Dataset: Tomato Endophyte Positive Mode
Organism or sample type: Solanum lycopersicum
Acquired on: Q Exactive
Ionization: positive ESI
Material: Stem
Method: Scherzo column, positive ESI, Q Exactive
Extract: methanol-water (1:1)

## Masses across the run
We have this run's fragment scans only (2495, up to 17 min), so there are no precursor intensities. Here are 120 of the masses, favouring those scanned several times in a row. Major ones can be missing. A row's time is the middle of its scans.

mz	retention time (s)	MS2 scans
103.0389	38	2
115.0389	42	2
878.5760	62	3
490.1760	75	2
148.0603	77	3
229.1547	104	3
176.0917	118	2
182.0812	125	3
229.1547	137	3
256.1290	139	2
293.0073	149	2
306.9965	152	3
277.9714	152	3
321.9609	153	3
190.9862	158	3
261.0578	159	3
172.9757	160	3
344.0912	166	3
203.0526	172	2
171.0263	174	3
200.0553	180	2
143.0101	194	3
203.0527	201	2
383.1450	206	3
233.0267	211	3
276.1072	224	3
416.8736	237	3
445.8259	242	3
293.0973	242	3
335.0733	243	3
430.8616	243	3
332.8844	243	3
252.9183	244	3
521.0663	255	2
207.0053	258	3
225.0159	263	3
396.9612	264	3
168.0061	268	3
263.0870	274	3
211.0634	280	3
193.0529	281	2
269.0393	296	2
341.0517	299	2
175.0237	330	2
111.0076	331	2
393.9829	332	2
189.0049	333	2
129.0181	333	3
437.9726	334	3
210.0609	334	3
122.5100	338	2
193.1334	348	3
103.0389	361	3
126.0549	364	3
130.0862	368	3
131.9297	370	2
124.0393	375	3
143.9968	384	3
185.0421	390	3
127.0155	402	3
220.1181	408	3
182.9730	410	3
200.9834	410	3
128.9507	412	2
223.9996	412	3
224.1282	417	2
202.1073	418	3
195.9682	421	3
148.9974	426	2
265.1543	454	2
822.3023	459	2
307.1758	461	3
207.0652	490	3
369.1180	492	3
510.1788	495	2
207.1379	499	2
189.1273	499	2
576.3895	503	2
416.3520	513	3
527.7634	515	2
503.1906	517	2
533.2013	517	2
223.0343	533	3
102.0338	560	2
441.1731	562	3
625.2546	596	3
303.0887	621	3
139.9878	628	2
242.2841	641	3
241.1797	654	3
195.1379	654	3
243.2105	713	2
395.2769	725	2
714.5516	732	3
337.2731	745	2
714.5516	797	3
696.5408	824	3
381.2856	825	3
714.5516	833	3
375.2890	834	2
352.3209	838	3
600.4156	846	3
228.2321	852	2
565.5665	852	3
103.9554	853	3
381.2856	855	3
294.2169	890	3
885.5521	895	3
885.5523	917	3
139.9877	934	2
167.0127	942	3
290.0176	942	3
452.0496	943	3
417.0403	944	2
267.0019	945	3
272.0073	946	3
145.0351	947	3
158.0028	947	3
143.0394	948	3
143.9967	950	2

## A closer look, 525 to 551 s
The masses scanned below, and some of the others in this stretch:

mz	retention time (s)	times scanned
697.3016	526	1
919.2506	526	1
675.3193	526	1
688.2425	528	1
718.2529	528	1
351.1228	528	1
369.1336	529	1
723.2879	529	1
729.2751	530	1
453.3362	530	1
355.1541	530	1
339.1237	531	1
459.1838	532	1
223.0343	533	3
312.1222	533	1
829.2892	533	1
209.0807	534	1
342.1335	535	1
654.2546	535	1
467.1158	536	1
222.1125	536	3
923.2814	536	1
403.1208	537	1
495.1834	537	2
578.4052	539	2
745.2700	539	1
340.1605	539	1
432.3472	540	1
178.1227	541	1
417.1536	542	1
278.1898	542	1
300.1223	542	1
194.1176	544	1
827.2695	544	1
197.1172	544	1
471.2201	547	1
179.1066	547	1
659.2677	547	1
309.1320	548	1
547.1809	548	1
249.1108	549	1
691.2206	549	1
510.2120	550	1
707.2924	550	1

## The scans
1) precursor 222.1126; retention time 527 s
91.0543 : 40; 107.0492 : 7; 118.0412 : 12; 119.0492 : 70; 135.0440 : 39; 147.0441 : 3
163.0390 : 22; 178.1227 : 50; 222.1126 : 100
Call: Composition C12H16NO3+; not identified further.

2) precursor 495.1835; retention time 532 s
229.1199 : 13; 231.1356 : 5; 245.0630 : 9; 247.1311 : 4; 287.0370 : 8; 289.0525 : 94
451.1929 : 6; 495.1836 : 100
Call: Peaks explained: 289.0525 C9H14NaO9+, 229.1199 C13H18NaO2+. Ion C22H32NaO11+, likely [M+Na]+ of C22H32O11; structure open.

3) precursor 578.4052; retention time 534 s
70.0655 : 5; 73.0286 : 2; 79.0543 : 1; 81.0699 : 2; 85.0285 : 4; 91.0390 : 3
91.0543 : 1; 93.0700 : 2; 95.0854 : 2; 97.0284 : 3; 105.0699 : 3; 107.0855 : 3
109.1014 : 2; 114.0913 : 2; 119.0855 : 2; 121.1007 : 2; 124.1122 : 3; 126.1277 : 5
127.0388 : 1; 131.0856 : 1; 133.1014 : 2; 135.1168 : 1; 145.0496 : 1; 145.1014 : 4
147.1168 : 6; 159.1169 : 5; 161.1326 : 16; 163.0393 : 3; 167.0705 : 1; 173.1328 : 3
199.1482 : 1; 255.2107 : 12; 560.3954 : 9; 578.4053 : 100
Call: Composition C33H56NO7+; not identified further.

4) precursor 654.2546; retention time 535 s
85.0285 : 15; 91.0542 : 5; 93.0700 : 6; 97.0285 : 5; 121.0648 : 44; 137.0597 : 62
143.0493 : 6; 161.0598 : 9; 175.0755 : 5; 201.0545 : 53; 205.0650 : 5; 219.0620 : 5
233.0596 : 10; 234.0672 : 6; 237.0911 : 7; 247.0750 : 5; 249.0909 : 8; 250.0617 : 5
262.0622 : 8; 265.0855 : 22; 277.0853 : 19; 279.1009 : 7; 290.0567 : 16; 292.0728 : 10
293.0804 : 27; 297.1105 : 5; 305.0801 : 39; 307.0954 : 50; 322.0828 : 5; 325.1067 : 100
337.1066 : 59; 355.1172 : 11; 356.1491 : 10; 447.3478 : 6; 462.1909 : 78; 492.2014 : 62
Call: Fragments: 492.2014 C28H30NO7+, 462.1909 C27H28NO6+, 337.1066 C20H17O5+, 325.1067 C19H17O5+, 201.0545 C12H9O3+, 137.0597 C8H9O2+. Ion C34H40NO12+, likely [M+H]+ of C34H39NO12; structure open. Likely class: 2-arylbenzofuran flavonoids.

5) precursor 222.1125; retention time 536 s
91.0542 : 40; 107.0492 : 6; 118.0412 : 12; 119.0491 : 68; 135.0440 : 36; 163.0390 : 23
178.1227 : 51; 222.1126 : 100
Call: Composition C12H16NO3+; not identified further.

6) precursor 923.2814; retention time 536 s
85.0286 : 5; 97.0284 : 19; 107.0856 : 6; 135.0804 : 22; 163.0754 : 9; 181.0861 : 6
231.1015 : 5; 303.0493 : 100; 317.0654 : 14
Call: Peaks explained: 303.0493 C15H11O7+, 135.0804 C9H11O+. Ion formula probably C42H51O23+.

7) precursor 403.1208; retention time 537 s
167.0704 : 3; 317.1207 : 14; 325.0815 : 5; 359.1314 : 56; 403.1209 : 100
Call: Fragment formulas: 359.1314 C14H24NaO9+, 317.1207 C12H22NaO8+. Ion C15H24NaO11+, likely [M+Na]+ of C15H24O11; structure open.

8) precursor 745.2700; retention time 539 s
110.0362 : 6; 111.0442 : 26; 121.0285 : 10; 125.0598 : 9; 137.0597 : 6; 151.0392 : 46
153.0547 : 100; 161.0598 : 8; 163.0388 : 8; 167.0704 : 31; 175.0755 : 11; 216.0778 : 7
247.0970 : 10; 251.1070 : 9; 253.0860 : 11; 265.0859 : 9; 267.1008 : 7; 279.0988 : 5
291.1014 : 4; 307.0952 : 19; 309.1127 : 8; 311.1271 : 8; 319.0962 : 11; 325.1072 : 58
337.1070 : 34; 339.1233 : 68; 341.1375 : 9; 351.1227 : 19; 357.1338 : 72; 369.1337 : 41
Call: Fragments: 357.1338 C20H21O6+, 339.1233 C20H19O5+, 153.0547 C8H9O3+. Ion C37H45O16+, likely [M+H]+ of C37H44O16; structure open.

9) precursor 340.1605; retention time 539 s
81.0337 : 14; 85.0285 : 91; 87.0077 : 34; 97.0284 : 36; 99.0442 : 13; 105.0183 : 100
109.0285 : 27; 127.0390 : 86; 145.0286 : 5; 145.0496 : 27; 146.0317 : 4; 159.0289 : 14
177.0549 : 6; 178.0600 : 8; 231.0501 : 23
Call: Assigned product ions: 127.0390 C6H7O3+, 109.0285 C6H5O2+, 105.0183 C3H5O4+, 97.0284 C5H5O2+, 87.0077 C3H3O3+, 85.0285 C4H5O2+. Ion C13H26NO9+, likely [M+NH4]+ of C13H22O9; structure open.
Possible structures for C13H22O9 [M+NH4]+ (probability):
CCCCOC1OC(COC(=O)CC(=O)O)C(O)C(O)C1O (in silico) (0.11)
CC(C)COC1OC(COC(=O)CC(=O)O)C(O)C(O)C1O (in silico) (0.03)
none of these (0.86)

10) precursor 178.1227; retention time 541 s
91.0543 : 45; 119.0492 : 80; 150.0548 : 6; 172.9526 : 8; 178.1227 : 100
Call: Composition C11H16NO+; not identified further.
Possible structures for C11H16NO [M]+ (probability):
[(E)-2-(4-hydroxyphenyl)ethenyl]-trimethylazanium, C[N+](C)(C)C=Cc1ccc(O)cc1 (0.12)
trimethyl(phenacyl)azanium, C[N+](C)(C)CC(=O)c1ccccc1 (0.10)
trimethyl-(4-methylbenzoyl)azanium, Cc1ccc(C(=O)[N+](C)(C)C)cc1 (0.06)
(2-formylphenyl)methyl-trimethylazanium, C[N+](C)(C)Cc1ccccc1C=O (0.05)
none of these (0.67)

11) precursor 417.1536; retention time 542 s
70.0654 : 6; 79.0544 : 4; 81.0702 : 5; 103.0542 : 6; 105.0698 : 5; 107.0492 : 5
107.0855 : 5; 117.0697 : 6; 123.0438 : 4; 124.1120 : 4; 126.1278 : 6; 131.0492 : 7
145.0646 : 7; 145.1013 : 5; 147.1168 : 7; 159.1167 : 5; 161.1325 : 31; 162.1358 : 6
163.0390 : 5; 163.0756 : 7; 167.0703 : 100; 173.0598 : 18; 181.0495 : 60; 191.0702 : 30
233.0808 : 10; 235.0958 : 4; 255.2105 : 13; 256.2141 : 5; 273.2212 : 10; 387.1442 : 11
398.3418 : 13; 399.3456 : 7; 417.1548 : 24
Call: Precursor loses CH2O to 387.1442. Assigned ions: 387.1442 C21H23O7+, 191.0702 C11H11O3+, 181.0495 C9H9O4+, 173.0598 C11H9O2+, 167.0703 C9H11O3+, 161.1325 C12H17+. Ion formula probably C22H25O8+.

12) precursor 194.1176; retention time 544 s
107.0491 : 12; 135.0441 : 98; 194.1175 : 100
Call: Composition C11H16NO2+; not identified further.

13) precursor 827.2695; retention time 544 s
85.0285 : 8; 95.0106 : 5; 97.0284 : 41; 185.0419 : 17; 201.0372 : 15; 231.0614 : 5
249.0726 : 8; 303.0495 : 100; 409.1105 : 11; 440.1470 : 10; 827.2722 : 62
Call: By mass alone: 97.0284 C5H5O2+, 85.0285 C4H5O2+. No formula scored well. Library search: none.

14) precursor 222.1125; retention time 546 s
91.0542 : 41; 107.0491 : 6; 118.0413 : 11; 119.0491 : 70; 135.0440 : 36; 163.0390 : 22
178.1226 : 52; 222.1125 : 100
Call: Composition C12H16NO3+; not identified further.

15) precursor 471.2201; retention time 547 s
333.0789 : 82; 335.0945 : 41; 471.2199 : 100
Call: Ion C21H36NaO10+, likely [M+Na]+ of C21H36O10; structure open.
Possible structures for C21H36O10 [M+Na]+ (probability):
CC(C)=CCCC(C)=CCOC1OC(COC2OC(CO)C(O)C2O)C(O)C(O)C1O (0.09)
Linalyl beta-vicianoside, C=CC(C)(CCC=C(C)C)OC1OC(COC2OCC(O)C(O)C2O)C(O)C(O)C1O (0.06)
C=CC(C)(CCC=C(C)C)OC1OC(COC2OC(CO)C(O)C2O)C(O)C(O)C1O (0.05)
C=CC(C)(CCC=C(C)C)OC1OC(COC2OCC(O)(CO)C2O)C(O)C(O)C1O (0.04)
none of these (0.76)

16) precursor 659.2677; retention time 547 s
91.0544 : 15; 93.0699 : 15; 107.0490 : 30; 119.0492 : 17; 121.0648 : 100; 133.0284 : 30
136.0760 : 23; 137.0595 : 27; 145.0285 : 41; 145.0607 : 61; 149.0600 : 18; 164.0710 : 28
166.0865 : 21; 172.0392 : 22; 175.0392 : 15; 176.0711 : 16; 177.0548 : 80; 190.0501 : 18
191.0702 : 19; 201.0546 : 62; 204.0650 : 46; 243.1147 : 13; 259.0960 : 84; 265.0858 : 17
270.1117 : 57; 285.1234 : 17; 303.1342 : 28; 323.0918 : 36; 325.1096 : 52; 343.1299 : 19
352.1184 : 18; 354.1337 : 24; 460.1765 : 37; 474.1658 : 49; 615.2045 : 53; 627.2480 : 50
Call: Ion C35H39N4O9+, likely [M+H]+ of C35H38N4O9; structure open. A better scan would help confirm this.
Possible structures for C35H38N4O9 [M+H]+ (probability):
COC(=O)C1C(=O)c2c([nH]c(Cc3[nH]c(C=O)c(C)c3CCO)c2C)C1c1[nH]c(C=C2NC(=O)C(C3CO3)=C2C)c(C)c1CCC(=O)O (in silico) (0.15)
none of these (0.85)

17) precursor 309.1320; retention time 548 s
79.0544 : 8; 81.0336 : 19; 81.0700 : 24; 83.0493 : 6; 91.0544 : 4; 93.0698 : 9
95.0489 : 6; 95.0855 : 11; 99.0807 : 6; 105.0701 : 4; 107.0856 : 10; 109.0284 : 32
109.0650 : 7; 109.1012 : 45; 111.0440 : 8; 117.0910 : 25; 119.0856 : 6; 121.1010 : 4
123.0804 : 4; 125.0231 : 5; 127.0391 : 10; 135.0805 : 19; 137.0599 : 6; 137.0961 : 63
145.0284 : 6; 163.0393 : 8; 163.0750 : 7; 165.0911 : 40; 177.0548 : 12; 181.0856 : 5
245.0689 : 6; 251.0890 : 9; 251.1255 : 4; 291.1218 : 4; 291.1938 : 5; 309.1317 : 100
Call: Precursor loses C6H10O4 to 163.0750. Ion C16H21O6+, likely [M+H]+ of C16H20O6; structure open.

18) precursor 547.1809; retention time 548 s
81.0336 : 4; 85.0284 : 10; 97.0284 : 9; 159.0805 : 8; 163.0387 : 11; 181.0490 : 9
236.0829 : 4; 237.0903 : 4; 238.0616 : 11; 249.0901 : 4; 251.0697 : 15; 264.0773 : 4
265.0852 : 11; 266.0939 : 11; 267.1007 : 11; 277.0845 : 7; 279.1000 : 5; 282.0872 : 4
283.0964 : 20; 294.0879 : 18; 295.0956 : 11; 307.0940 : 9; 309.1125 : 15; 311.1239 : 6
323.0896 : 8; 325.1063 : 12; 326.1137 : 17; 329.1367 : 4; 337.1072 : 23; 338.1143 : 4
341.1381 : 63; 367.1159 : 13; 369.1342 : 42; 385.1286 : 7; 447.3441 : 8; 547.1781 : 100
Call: Ion formula probably C27H31O12+.

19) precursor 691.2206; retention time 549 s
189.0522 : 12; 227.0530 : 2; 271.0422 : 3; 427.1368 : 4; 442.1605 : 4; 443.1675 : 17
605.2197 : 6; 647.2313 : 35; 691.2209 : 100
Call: Fragments: 647.2313 C30H40NaO14+, 605.2197 C28H38NaO13+, 443.1675 C22H28NaO8+, 271.0422 C9H12NaO8+, 227.0530 C8H12NaO6+, 189.0522 C9H10NaO3+. Ion C31H40NaO16+, likely [M+Na]+ of C31H40O16; structure open.

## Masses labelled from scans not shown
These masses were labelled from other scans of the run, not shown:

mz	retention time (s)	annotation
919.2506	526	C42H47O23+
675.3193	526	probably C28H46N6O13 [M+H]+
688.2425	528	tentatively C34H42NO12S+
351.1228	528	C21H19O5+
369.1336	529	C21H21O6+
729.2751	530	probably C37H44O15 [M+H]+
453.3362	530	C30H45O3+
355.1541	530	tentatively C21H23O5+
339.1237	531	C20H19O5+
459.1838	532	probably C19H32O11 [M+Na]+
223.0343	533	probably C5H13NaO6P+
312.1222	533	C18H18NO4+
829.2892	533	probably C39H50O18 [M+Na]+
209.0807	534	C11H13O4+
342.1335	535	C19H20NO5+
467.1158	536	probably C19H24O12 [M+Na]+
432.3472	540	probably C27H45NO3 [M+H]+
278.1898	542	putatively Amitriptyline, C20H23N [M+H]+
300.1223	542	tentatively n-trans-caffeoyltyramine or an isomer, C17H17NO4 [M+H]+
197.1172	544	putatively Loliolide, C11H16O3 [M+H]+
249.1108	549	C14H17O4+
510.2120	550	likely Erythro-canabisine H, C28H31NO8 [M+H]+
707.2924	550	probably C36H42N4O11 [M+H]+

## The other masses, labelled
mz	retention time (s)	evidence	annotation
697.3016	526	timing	probably [M+Na]+ of the molecule that gives 675.3193 (C28H46N6O13)
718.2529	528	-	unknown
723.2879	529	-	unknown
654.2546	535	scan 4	probably C34H39NO12 [M+H]+
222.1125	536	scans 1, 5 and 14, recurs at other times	C12H16NO3+ (perhaps background, or a peak's tail)
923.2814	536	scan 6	tentatively C42H51O23+
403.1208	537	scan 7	probably C15H24O11 [M+Na]+
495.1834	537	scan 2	probably C22H32O11 [M+Na]+
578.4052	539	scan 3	C33H56NO7+
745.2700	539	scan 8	probably C37H44O16 [M+H]+
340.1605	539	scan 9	probably C13H22O9 [M+NH4]+
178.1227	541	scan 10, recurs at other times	C11H16NO+ (perhaps background, or a peak's tail)
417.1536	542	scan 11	tentatively C22H25O8+
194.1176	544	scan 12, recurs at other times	C11H16NO2+ (perhaps background, or a peak's tail)
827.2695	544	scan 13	unknown
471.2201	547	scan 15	probably C21H36O10 [M+Na]+
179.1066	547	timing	probably [M+H-H2O]+ of the molecule that gives 197.1172 (putatively Loliolide)
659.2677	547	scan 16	probably C35H38N4O9 [M+H]+
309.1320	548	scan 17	probably C16H20O6 [M+H]+
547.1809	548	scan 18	tentatively C27H31O12+
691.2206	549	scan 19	probably C31H40O16 [M+Na]+

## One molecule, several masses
- At 526 s, 2 masses probably come from one molecule, C28H46N6O13: 675.3193 [M+H]+ and 697.3016 [M+Na]+.
- At 544 s, 2 masses probably come from one molecule, putatively Loliolide (C11H16O3): 197.1172 [M+H]+ and 179.1066 [M+H-H2O]+.